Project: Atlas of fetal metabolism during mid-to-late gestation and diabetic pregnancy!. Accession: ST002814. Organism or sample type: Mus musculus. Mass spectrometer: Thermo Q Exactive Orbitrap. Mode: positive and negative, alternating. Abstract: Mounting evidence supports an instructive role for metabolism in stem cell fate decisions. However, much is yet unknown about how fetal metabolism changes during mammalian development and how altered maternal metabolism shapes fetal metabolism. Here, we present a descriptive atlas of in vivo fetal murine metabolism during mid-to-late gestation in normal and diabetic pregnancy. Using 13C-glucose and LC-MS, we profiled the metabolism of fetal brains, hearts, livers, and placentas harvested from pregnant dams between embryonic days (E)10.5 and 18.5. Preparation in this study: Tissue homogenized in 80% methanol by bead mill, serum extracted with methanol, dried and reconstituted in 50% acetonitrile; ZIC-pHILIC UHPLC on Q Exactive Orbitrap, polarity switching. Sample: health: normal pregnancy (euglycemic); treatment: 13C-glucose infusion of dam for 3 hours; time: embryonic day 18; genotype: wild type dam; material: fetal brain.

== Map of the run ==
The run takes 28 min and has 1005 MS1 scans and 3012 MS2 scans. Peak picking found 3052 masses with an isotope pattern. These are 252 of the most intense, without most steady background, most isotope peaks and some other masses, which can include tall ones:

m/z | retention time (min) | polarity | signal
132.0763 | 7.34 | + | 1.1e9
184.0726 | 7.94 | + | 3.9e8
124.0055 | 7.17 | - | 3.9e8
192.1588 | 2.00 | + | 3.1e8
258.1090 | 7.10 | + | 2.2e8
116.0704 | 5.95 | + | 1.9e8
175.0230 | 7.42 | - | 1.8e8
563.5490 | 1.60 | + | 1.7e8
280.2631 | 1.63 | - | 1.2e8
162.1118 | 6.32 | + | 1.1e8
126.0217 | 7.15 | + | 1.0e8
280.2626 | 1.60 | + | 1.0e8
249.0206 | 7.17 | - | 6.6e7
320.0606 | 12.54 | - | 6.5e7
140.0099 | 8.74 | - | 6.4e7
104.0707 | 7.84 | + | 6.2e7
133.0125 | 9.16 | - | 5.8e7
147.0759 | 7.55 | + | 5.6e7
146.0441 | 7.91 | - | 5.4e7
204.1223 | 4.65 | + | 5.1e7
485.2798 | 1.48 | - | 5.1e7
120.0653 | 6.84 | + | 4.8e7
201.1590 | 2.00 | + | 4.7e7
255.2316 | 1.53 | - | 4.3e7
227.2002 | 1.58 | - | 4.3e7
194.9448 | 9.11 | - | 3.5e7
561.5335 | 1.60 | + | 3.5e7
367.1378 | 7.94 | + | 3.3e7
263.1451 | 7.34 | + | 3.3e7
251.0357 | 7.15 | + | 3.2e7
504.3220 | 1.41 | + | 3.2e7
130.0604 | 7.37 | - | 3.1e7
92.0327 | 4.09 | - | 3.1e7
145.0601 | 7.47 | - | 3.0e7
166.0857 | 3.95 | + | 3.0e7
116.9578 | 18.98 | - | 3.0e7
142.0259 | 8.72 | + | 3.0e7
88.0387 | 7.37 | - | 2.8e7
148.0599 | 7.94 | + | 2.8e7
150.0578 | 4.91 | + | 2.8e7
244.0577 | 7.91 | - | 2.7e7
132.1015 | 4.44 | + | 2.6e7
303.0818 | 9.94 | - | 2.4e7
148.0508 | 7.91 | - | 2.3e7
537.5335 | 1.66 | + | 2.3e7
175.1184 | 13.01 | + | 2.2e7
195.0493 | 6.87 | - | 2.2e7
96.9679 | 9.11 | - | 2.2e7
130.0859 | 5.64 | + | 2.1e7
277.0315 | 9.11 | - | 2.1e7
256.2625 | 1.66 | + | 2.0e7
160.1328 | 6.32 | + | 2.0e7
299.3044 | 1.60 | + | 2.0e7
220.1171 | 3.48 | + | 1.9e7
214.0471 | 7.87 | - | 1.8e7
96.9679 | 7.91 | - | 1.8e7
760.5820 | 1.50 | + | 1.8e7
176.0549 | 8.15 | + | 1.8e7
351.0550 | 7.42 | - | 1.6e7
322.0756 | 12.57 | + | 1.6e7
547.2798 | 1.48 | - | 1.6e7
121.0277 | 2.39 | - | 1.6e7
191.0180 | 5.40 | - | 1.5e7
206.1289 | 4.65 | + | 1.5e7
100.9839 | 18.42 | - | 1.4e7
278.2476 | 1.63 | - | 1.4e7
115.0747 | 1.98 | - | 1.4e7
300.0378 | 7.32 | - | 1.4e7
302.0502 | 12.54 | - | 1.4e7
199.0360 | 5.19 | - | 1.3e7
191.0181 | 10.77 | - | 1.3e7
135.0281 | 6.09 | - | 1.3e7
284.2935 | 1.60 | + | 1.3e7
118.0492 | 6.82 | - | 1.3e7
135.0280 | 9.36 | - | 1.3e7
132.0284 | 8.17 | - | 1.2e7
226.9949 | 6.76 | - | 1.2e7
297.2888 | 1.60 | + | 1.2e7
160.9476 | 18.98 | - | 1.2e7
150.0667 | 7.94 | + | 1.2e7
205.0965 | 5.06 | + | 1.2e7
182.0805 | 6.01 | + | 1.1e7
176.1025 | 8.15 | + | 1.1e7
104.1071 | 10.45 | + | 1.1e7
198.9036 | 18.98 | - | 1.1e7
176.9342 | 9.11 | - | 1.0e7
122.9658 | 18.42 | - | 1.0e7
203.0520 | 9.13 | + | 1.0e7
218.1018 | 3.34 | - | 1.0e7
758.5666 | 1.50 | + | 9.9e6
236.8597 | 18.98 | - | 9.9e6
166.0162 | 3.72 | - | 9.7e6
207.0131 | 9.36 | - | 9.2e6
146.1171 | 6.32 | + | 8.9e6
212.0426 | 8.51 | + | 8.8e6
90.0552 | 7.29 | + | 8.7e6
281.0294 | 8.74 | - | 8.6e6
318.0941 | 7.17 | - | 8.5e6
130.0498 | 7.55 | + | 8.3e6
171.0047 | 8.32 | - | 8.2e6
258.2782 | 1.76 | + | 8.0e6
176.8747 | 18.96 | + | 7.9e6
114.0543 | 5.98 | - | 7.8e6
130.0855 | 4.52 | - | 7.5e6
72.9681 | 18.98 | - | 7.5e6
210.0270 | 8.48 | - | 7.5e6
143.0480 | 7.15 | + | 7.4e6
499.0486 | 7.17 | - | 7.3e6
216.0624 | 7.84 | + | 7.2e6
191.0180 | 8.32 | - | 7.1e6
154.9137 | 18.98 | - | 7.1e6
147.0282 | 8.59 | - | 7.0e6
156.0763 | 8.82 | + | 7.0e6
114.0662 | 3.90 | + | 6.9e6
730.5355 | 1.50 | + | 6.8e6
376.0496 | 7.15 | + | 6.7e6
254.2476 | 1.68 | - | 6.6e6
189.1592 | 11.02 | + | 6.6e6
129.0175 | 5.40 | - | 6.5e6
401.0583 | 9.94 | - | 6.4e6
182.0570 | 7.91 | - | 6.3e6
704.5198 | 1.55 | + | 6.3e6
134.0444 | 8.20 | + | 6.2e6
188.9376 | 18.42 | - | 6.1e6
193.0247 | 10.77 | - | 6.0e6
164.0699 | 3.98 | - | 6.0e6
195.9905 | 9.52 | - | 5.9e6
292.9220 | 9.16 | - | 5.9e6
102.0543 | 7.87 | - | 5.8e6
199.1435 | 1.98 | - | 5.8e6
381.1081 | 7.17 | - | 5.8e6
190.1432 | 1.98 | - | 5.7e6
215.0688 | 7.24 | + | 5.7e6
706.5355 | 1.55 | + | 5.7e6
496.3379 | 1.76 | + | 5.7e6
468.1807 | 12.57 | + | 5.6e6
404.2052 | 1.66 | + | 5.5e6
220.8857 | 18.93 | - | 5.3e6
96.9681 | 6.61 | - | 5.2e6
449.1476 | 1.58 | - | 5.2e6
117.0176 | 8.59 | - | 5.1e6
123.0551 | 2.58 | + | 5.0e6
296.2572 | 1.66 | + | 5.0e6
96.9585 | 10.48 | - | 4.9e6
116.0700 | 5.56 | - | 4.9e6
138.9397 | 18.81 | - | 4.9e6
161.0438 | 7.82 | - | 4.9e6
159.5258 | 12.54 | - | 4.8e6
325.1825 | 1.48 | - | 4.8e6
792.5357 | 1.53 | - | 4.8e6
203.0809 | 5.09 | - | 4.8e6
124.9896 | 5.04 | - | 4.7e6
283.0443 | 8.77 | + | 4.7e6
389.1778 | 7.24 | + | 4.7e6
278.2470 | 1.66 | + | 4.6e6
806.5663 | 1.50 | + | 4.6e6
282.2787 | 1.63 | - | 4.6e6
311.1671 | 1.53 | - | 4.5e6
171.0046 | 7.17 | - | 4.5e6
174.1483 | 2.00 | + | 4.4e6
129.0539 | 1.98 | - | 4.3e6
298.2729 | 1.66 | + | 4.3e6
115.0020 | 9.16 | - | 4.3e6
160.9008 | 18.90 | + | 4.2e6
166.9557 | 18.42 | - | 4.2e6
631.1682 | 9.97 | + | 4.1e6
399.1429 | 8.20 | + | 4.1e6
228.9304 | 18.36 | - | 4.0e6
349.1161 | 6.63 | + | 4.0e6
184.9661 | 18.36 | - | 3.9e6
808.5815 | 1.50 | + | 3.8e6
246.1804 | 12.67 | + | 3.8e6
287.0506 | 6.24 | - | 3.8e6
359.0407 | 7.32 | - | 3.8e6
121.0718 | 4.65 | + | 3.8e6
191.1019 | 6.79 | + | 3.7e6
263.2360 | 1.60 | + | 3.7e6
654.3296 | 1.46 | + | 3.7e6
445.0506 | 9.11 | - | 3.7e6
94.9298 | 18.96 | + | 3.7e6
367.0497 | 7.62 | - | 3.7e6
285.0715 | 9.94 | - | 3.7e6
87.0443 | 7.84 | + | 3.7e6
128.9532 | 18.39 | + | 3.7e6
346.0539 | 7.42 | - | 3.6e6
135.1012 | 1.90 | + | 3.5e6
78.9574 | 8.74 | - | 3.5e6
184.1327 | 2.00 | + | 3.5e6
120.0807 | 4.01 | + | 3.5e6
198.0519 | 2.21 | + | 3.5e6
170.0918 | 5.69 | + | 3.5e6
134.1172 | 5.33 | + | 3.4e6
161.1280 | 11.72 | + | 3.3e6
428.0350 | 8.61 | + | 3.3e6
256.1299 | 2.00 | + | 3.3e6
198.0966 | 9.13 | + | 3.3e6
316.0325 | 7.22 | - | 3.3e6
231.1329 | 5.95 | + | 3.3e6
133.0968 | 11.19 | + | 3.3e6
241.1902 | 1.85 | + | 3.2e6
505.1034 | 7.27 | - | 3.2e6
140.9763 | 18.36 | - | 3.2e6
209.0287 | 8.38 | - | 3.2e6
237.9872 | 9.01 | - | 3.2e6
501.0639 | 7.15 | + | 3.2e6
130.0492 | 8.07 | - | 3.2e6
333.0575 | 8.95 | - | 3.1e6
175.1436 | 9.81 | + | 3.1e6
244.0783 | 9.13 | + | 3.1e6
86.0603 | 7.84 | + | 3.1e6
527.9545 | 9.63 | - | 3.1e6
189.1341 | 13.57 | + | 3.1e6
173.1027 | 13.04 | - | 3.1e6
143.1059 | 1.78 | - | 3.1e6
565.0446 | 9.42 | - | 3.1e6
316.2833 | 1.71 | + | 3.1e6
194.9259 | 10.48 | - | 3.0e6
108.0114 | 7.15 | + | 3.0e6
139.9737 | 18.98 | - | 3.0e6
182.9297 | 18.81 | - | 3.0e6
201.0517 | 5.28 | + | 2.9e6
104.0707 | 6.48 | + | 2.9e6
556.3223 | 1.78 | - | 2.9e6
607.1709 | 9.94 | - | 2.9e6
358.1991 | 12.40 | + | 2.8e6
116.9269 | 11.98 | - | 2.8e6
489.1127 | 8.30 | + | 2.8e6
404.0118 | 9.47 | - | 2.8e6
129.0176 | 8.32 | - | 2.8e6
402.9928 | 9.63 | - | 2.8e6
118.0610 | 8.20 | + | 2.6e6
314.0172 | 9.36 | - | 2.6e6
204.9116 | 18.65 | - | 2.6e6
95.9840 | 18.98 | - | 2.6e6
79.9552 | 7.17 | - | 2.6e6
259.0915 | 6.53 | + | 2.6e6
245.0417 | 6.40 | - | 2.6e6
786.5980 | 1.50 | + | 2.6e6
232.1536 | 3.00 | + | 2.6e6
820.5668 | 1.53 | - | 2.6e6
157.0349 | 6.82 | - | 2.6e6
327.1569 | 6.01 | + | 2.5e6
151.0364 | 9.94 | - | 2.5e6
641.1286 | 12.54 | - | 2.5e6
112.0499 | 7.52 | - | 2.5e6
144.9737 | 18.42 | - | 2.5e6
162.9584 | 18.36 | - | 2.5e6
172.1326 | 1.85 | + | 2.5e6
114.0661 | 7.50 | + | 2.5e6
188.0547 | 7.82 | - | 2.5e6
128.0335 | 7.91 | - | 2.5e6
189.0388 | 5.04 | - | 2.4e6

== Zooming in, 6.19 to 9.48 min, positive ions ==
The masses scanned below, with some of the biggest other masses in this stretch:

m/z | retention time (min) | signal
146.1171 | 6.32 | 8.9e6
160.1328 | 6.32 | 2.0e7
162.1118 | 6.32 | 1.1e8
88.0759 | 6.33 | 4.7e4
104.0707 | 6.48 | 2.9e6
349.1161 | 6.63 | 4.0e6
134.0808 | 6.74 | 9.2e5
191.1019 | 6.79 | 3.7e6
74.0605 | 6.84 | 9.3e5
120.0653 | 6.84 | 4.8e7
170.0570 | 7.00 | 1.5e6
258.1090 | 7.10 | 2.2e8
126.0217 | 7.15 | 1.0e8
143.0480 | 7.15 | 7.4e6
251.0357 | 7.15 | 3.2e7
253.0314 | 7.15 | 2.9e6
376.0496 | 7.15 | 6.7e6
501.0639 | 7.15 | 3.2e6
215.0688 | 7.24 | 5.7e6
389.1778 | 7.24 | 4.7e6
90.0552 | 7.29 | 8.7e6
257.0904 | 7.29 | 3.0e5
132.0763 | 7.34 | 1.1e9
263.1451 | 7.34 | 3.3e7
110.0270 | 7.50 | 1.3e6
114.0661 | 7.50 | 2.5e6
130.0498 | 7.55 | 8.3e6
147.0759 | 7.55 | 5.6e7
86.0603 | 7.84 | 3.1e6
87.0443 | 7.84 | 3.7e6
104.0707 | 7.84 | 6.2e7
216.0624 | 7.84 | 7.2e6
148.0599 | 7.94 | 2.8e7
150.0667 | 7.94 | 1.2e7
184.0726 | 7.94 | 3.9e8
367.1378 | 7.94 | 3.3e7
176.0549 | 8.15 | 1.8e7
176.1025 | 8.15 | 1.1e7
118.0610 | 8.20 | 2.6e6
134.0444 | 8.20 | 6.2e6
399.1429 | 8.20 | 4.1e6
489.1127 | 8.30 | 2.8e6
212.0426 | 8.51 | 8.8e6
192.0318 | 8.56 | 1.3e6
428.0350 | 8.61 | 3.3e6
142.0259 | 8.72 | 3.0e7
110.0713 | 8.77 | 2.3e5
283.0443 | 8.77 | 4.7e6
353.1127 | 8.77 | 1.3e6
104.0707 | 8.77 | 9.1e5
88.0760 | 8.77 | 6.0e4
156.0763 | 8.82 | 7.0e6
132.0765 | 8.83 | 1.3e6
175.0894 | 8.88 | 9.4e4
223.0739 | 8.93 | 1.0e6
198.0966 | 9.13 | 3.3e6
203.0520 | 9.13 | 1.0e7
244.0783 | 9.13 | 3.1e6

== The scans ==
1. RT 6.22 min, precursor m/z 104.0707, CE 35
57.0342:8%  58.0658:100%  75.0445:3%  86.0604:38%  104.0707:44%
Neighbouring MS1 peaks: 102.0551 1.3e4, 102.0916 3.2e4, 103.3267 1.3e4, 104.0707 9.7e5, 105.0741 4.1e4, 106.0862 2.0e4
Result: [M+H]+ of C4H9NO2, probably 3-aminoisobutanoic acid, CC(CN)C(=O)O. Estimated probability 0.70.
Ranked candidates for C4H9NO2 [M+H]+: 3-aminoisobutanoic acid, CC(CN)C(=O)O: 0.70; other: 0.30
Annotated peaks: 57.0342 C3H5O+ loss of CH5NO; 58.0658 C3H8N+ loss of CH2O2; 86.0604 C4H8NO+ loss of H2O; 104.0707 precursor

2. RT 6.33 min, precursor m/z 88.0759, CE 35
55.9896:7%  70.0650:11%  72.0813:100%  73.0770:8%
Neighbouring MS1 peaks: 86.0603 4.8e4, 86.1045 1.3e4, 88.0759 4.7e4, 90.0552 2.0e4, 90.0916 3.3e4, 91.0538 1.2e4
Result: Best ion formula, uncertain: C4H10NO+.

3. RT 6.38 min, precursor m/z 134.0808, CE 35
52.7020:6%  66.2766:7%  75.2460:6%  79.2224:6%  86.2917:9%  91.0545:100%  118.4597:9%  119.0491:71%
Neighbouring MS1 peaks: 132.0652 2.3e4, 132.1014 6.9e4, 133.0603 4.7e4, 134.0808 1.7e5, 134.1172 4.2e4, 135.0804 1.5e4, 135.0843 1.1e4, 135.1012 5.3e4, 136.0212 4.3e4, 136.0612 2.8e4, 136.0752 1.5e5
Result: Best ion formula, uncertain: C5H12NO3+. A better scan would help confirm this. Much of the strong signal is not assigned to this ion.

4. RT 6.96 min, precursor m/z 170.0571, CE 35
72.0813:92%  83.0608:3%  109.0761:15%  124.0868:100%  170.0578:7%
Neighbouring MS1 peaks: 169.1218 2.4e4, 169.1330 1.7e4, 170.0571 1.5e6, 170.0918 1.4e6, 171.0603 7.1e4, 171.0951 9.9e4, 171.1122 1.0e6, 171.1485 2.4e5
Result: Best ion formula, uncertain: C4H13NO4P+. The call may need more than this one scan. The spectrum may be mixed.

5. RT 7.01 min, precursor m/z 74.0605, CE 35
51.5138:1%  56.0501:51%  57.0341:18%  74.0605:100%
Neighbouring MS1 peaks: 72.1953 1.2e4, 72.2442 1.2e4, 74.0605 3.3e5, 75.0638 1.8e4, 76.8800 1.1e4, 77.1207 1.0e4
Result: Best ion formula, uncertain: C3H8NO+. Estimated probability 0.89.
Ranked candidates for C3H7NO [M+H]+: 2-aminoprop-2-en-1-ol, C=C(N)CO: 0.15; N-Methylacetamide, CNC(C)=O: 0.11; Propanamide, CCC(N)=O: 0.09; 3-aminoprop-2-en-1-ol, NC=CCO: 0.08; Aminoacetone, CC(=O)CN: 0.07; other: 0.50
Annotated peaks: 56.0501 C3H6N+ loss of H2O; 57.0341 C3H5O+ loss of NH3; 74.0605 precursor

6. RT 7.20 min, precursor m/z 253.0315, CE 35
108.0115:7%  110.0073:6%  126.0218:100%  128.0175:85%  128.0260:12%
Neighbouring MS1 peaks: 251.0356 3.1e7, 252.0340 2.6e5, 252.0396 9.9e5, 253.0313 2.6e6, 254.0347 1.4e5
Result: Best ion formula, uncertain: C4H15N2O6S2+. The selected precursor is its M+2 isotope peak. Estimated probability 0.61.

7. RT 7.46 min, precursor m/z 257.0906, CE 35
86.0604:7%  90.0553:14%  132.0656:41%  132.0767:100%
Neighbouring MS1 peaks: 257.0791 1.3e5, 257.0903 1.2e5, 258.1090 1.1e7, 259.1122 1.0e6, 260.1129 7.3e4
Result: By mass alone: 132.0656 C5H10NO3+, 90.0553 C3H8NO2+, 86.0604 C4H8NO+. The spectrum may be mixed.

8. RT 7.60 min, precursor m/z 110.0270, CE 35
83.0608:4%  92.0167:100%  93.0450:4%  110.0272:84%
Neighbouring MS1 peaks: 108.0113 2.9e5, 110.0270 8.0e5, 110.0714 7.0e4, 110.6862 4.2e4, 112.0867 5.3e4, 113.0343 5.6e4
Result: [M+H]+ of C2H7NO2S, probably Hypotaurine, NCCS(=O)O. Estimated probability 0.77.
Ranked candidates for C2H7NO2S [M+H]+: Hypotaurine, NCCS(=O)O: 0.77; other: 0.23
Annotated peaks: 92.0167 C2H6NOS+ loss of H2O; 110.0272 precursor

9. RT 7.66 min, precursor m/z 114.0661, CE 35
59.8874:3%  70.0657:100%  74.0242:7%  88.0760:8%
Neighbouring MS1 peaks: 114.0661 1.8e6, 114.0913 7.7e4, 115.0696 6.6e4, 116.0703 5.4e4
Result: Likely formula C4H7N3O ([M+H]+, ion C4H8N3O+).

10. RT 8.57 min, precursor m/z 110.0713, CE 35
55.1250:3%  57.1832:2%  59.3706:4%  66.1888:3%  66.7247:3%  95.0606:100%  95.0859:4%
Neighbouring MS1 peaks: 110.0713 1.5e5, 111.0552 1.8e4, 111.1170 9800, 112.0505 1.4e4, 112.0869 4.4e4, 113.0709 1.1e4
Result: Best ion formula, uncertain: C5H8N3+. A better scan would help confirm this.

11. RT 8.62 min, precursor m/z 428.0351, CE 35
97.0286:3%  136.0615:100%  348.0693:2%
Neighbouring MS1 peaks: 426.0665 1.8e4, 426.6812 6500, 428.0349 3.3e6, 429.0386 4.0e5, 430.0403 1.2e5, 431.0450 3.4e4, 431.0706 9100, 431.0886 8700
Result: [M+H]+ of C10H15N5O10P2; best candidate, uncertain: Adenosine 5'-diphosphate, Nc1ncnc2c1ncn2C1OC(COP(=O)(O)OP(=O)(O)O)C(O)C1O. Estimated probability 0.69. Class: Purine nucleotides.
Ranked candidates for C10H15N5O10P2 [M+H]+: Adenosine 5'-diphosphate, Nc1ncnc2c1ncn2C1OC(COP(=O)(O)OP(=O)(O)O)C(O)C1O: 0.69; Adenosine 3',5'-diphosphate, Nc1ncnc2c1ncn2C1OC(COP(=O)(O)O)C(OP(=O)(O)O)C1O: 0.05; other: 0.26

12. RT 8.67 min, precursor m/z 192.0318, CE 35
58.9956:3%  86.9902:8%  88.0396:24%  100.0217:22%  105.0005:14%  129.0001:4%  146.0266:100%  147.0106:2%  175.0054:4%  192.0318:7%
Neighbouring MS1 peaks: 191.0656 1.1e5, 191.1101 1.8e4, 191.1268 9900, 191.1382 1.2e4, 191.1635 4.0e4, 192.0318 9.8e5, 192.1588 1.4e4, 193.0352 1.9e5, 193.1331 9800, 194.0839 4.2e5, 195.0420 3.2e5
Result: [M+H]+ of C6H9NO4S; best candidate, uncertain: 2-methyl-1,3-thiazolidine-2,4-dicarboxylic acid, CC1(C(=O)O)NC(C(=O)O)CS1. Estimated probability 0.50. Class: Carboxylic acids and derivatives.
Ranked candidates for C6H9NO4S [M+H]+: 2-methyl-1,3-thiazolidine-2,4-dicarboxylic acid, CC1(C(=O)O)NC(C(=O)O)CS1: 0.50; 2-(carboxymethyl)-1,3-thiazolidine-4-carboxylic acid, O=C(O)CC1NC(C(=O)O)CS1: 0.08; 2-methyl-1,3-thiazolidine-2,5-dicarboxylic acid, CC1(C(=O)O)NCC(C(=O)O)S1: 0.05; thiomorpholine-3,5-dicarboxylic acid, O=C(O)C1CSCC(C(=O)O)N1: 0.04; other: 0.33
Annotated peaks: 86.9902 C3H3OS+; 88.0396 C3H6NO2+; 100.0217 C4H6NS+ loss of C2H4O4; 105.0005 C3H5O2S+ loss of C3H5NO2; 146.0266 C5H8NO2S+ loss of CH2O2; 175.0054 C6H7O4S+ loss of NH3; 192.0318 precursor

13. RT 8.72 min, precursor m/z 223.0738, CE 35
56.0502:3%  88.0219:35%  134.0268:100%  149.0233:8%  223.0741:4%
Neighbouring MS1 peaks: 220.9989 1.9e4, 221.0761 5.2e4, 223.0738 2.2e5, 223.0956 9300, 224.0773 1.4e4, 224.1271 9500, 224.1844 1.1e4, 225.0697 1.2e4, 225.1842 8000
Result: [M+H]+ of C7H14N2O4S, probably Cystathionine, NC(CCSCC(N)C(=O)O)C(=O)O. Estimated probability 0.88. Class: Carboxylic acids and derivatives.
Ranked candidates for C7H14N2O4S [M+H]+: Cystathionine, NC(CCSCC(N)C(=O)O)C(=O)O: 0.88; other: 0.12
Annotated peaks: 88.0219 C3H6NS+; 134.0268 C4H8NO2S+ loss of C3H7NO2; 223.0741 precursor

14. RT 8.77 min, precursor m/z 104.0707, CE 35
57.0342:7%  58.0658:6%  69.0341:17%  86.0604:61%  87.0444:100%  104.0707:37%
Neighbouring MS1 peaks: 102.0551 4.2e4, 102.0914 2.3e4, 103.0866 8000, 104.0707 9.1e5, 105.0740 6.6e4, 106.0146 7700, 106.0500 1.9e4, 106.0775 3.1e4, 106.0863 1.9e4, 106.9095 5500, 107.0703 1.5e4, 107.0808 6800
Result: [M+H]+ of C4H9NO2, probably gamma-Aminobutyric acid, NCCCC(=O)O. Estimated probability 0.75.
Ranked candidates for C4H9NO2 [M+H]+: gamma-Aminobutyric acid, NCCCC(=O)O: 0.75; other: 0.25
Annotated peaks: 57.0342 C3H5O+ loss of CH5NO; 58.0658 C3H8N+ loss of CH2O2; 69.0341 C4H5O+ loss of H2O + NH3; 86.0604 C4H8NO+ loss of H2O; 87.0444 C4H7O2+ loss of NH3; 104.0707 precursor

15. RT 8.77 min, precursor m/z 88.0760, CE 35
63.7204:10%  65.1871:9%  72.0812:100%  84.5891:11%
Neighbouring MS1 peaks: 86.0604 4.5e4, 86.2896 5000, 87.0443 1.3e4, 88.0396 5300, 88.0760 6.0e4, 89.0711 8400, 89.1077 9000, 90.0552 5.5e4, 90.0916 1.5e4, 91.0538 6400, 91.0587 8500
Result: Ion formula C4H10NO+; adduct and structure open. A better scan would help confirm this.

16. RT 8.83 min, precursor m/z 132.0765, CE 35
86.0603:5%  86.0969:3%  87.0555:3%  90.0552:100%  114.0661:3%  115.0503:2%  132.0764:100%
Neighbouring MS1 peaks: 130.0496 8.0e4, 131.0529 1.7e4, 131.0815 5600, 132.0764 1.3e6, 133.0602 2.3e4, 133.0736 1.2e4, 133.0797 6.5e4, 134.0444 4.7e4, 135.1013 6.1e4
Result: [M+H]+ of C4H9N3O2; best candidate, uncertain: Creatine, CN(CC(=O)O)C(=N)N. Estimated probability 0.68. Class: Carboxylic acids and derivatives.
Ranked candidates for C4H9N3O2 [M+H]+: Creatine, CN(CC(=O)O)C(=N)N: 0.68; other: 0.32
Annotated peaks: 90.0552 C3H8NO2+ loss of CH2N2; 132.0764 precursor

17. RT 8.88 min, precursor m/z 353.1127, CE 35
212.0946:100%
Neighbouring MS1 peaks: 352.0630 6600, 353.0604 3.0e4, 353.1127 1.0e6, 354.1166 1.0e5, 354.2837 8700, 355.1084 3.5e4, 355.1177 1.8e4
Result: Mass differences fit C2H8NO4P to 212.0946. Tentative formulas, best first: C19H17N2O5+, score 0.10.

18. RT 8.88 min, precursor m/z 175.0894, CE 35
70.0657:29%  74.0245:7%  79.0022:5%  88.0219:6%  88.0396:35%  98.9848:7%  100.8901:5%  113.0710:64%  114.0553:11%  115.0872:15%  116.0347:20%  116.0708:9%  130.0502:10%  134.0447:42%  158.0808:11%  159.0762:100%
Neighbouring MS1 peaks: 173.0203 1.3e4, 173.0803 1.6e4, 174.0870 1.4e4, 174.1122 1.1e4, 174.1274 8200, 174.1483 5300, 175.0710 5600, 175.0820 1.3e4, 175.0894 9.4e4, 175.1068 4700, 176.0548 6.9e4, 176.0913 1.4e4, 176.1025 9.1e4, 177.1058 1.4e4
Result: By mass alone: 115.0872 C5H11N2O+, 113.0710 C5H9N2O+, 70.0657 C4H8N+. Commonly read as 70.0657 (proline immonium), though other structures fit.

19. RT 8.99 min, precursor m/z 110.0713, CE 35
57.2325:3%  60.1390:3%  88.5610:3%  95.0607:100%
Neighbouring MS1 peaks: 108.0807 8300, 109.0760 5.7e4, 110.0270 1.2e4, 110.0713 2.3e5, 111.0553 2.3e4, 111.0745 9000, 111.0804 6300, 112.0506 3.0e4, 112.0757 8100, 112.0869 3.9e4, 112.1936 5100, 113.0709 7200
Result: Ion formula C5H8N3+; adduct and structure open. A better scan would help confirm this.

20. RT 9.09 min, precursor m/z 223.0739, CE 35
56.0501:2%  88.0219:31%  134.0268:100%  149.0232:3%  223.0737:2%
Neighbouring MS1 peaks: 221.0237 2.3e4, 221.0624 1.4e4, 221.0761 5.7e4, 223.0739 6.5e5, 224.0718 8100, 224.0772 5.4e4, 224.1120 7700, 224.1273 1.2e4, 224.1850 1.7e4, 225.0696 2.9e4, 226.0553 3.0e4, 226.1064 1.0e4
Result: [M+H]+ of C7H14N2O4S, probably Cystathionine, NC(CCSCC(N)C(=O)O)C(=O)O. Estimated probability 0.88. Class: Carboxylic acids and derivatives.
Ranked candidates for C7H14N2O4S [M+H]+: Cystathionine, NC(CCSCC(N)C(=O)O)C(=O)O: 0.88; other: 0.12
Annotated peaks: 88.0219 C3H6NS+; 134.0268 C4H8NO2S+ loss of C3H7NO2; 223.0737 precursor

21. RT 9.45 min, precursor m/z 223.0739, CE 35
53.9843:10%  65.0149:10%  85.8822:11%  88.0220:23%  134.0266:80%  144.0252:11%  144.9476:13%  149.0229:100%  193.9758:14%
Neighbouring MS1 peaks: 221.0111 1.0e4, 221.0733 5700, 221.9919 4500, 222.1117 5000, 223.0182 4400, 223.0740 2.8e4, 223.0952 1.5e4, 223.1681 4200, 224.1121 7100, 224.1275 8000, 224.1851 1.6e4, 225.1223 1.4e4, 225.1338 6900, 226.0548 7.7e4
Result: Best ion formula, uncertain: C7H15N2O4S+. The call may need more than this one scan. Much of the strong signal is not assigned to this ion.

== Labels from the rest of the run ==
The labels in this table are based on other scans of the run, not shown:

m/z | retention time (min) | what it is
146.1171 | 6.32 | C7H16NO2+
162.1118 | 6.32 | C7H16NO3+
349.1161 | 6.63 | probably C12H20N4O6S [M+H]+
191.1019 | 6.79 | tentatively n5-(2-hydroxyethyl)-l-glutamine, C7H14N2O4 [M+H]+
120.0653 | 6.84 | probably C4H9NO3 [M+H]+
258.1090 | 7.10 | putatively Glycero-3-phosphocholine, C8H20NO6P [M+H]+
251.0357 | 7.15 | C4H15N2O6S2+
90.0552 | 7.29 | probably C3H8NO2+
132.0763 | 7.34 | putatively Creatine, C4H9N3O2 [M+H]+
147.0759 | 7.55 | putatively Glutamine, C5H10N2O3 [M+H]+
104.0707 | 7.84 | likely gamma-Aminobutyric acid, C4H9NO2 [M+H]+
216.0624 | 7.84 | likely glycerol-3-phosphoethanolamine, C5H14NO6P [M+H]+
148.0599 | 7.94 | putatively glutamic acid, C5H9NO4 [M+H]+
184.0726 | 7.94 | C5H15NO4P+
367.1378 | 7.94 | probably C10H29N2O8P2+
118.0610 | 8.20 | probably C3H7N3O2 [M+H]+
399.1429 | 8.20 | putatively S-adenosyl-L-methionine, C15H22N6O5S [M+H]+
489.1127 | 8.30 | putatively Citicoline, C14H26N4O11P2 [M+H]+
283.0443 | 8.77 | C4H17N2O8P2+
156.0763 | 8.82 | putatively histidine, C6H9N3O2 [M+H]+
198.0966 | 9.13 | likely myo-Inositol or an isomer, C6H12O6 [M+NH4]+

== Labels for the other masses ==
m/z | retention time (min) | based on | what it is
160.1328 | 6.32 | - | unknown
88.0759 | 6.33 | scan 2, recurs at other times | tentatively C4H10NO+ (perhaps background, or a peak's tail)
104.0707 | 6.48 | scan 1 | likely 3-aminoisobutanoic acid, C4H9NO2 [M+H]+
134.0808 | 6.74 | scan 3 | tentatively C5H12NO3+ (the spectrum may be mixed)
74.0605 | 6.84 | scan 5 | tentatively C3H8NO+
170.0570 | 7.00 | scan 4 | tentatively C4H13NO4P+ (the spectrum may be mixed)
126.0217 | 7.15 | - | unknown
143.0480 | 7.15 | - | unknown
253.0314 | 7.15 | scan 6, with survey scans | probably an isotope peak of 251.0357
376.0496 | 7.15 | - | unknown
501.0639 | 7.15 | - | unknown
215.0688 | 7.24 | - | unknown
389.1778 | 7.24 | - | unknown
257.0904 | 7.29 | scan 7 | unknown
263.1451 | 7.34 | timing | probably [2M+H]+ of the molecule that gives 132.0763 (putatively Creatine)
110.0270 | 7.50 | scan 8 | likely Hypotaurine, C2H7NO2S [M+H]+
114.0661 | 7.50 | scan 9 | probably C4H7N3O [M+H]+
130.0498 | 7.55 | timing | probably [M+H-NH3]+ of the molecule that gives 147.0759 (putatively Glutamine)
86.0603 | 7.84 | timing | probably [M+H-H2O]+ of the molecule that gives 104.0707 (likely gamma-Aminobutyric acid)
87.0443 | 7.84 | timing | probably [M+H-NH3]+ of the molecule that gives 104.0707 (likely gamma-Aminobutyric acid)
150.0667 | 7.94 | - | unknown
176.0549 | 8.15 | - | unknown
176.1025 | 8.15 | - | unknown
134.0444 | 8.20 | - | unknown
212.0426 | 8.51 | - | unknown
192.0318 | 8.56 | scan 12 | tentatively 2-methyl-1,3-thiazolidine-2,4-dicarboxylic acid, C6H9NO4S [M+H]+
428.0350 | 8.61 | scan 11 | tentatively Adenosine 5'-diphosphate, C10H15N5O10P2 [M+H]+
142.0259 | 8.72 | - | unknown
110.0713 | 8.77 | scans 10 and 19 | tentatively C5H8N3+
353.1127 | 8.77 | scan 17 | unknown
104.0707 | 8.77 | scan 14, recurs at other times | likely gamma-Aminobutyric acid, C4H9NO2 [M+H]+ (perhaps background, or a peak's tail)
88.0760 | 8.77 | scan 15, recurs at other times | probably C4H10NO+ (perhaps background, or a peak's tail)
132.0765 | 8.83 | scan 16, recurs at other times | tentatively Creatine, C4H9N3O2 [M+H]+ (perhaps background, or a peak's tail)
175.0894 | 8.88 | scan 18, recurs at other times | unknown (perhaps background, or a peak's tail)
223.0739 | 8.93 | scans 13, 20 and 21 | likely Cystathionine, C7H14N2O4S [M+H]+
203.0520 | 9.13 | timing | probably [M+Na]+ of the molecule that gives 198.0966 (likely myo-Inositol or an isomer)
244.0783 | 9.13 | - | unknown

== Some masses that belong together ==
- At 7.34 min, 2 masses probably come from one molecule, putatively Creatine (C4H9N3O2): 132.0763 [M+H]+ and 263.1451 [2M+H]+.
- At 7.55 min, 2 masses probably come from one molecule, putatively Glutamine (C5H10N2O3): 147.0759 [M+H]+ and 130.0498 [M+H-NH3]+.
- At 7.84 min, 3 masses probably come from one molecule, likely gamma-Aminobutyric acid (C4H9NO2): 104.0707 [M+H]+, 86.0603 [M+H-H2O]+ and 87.0443 [M+H-NH3]+.
- At 9.13 min, 2 masses probably come from one molecule, likely myo-Inositol or an isomer (C6H12O6): 198.0966 [M+NH4]+ and 203.0520 [M+Na]+.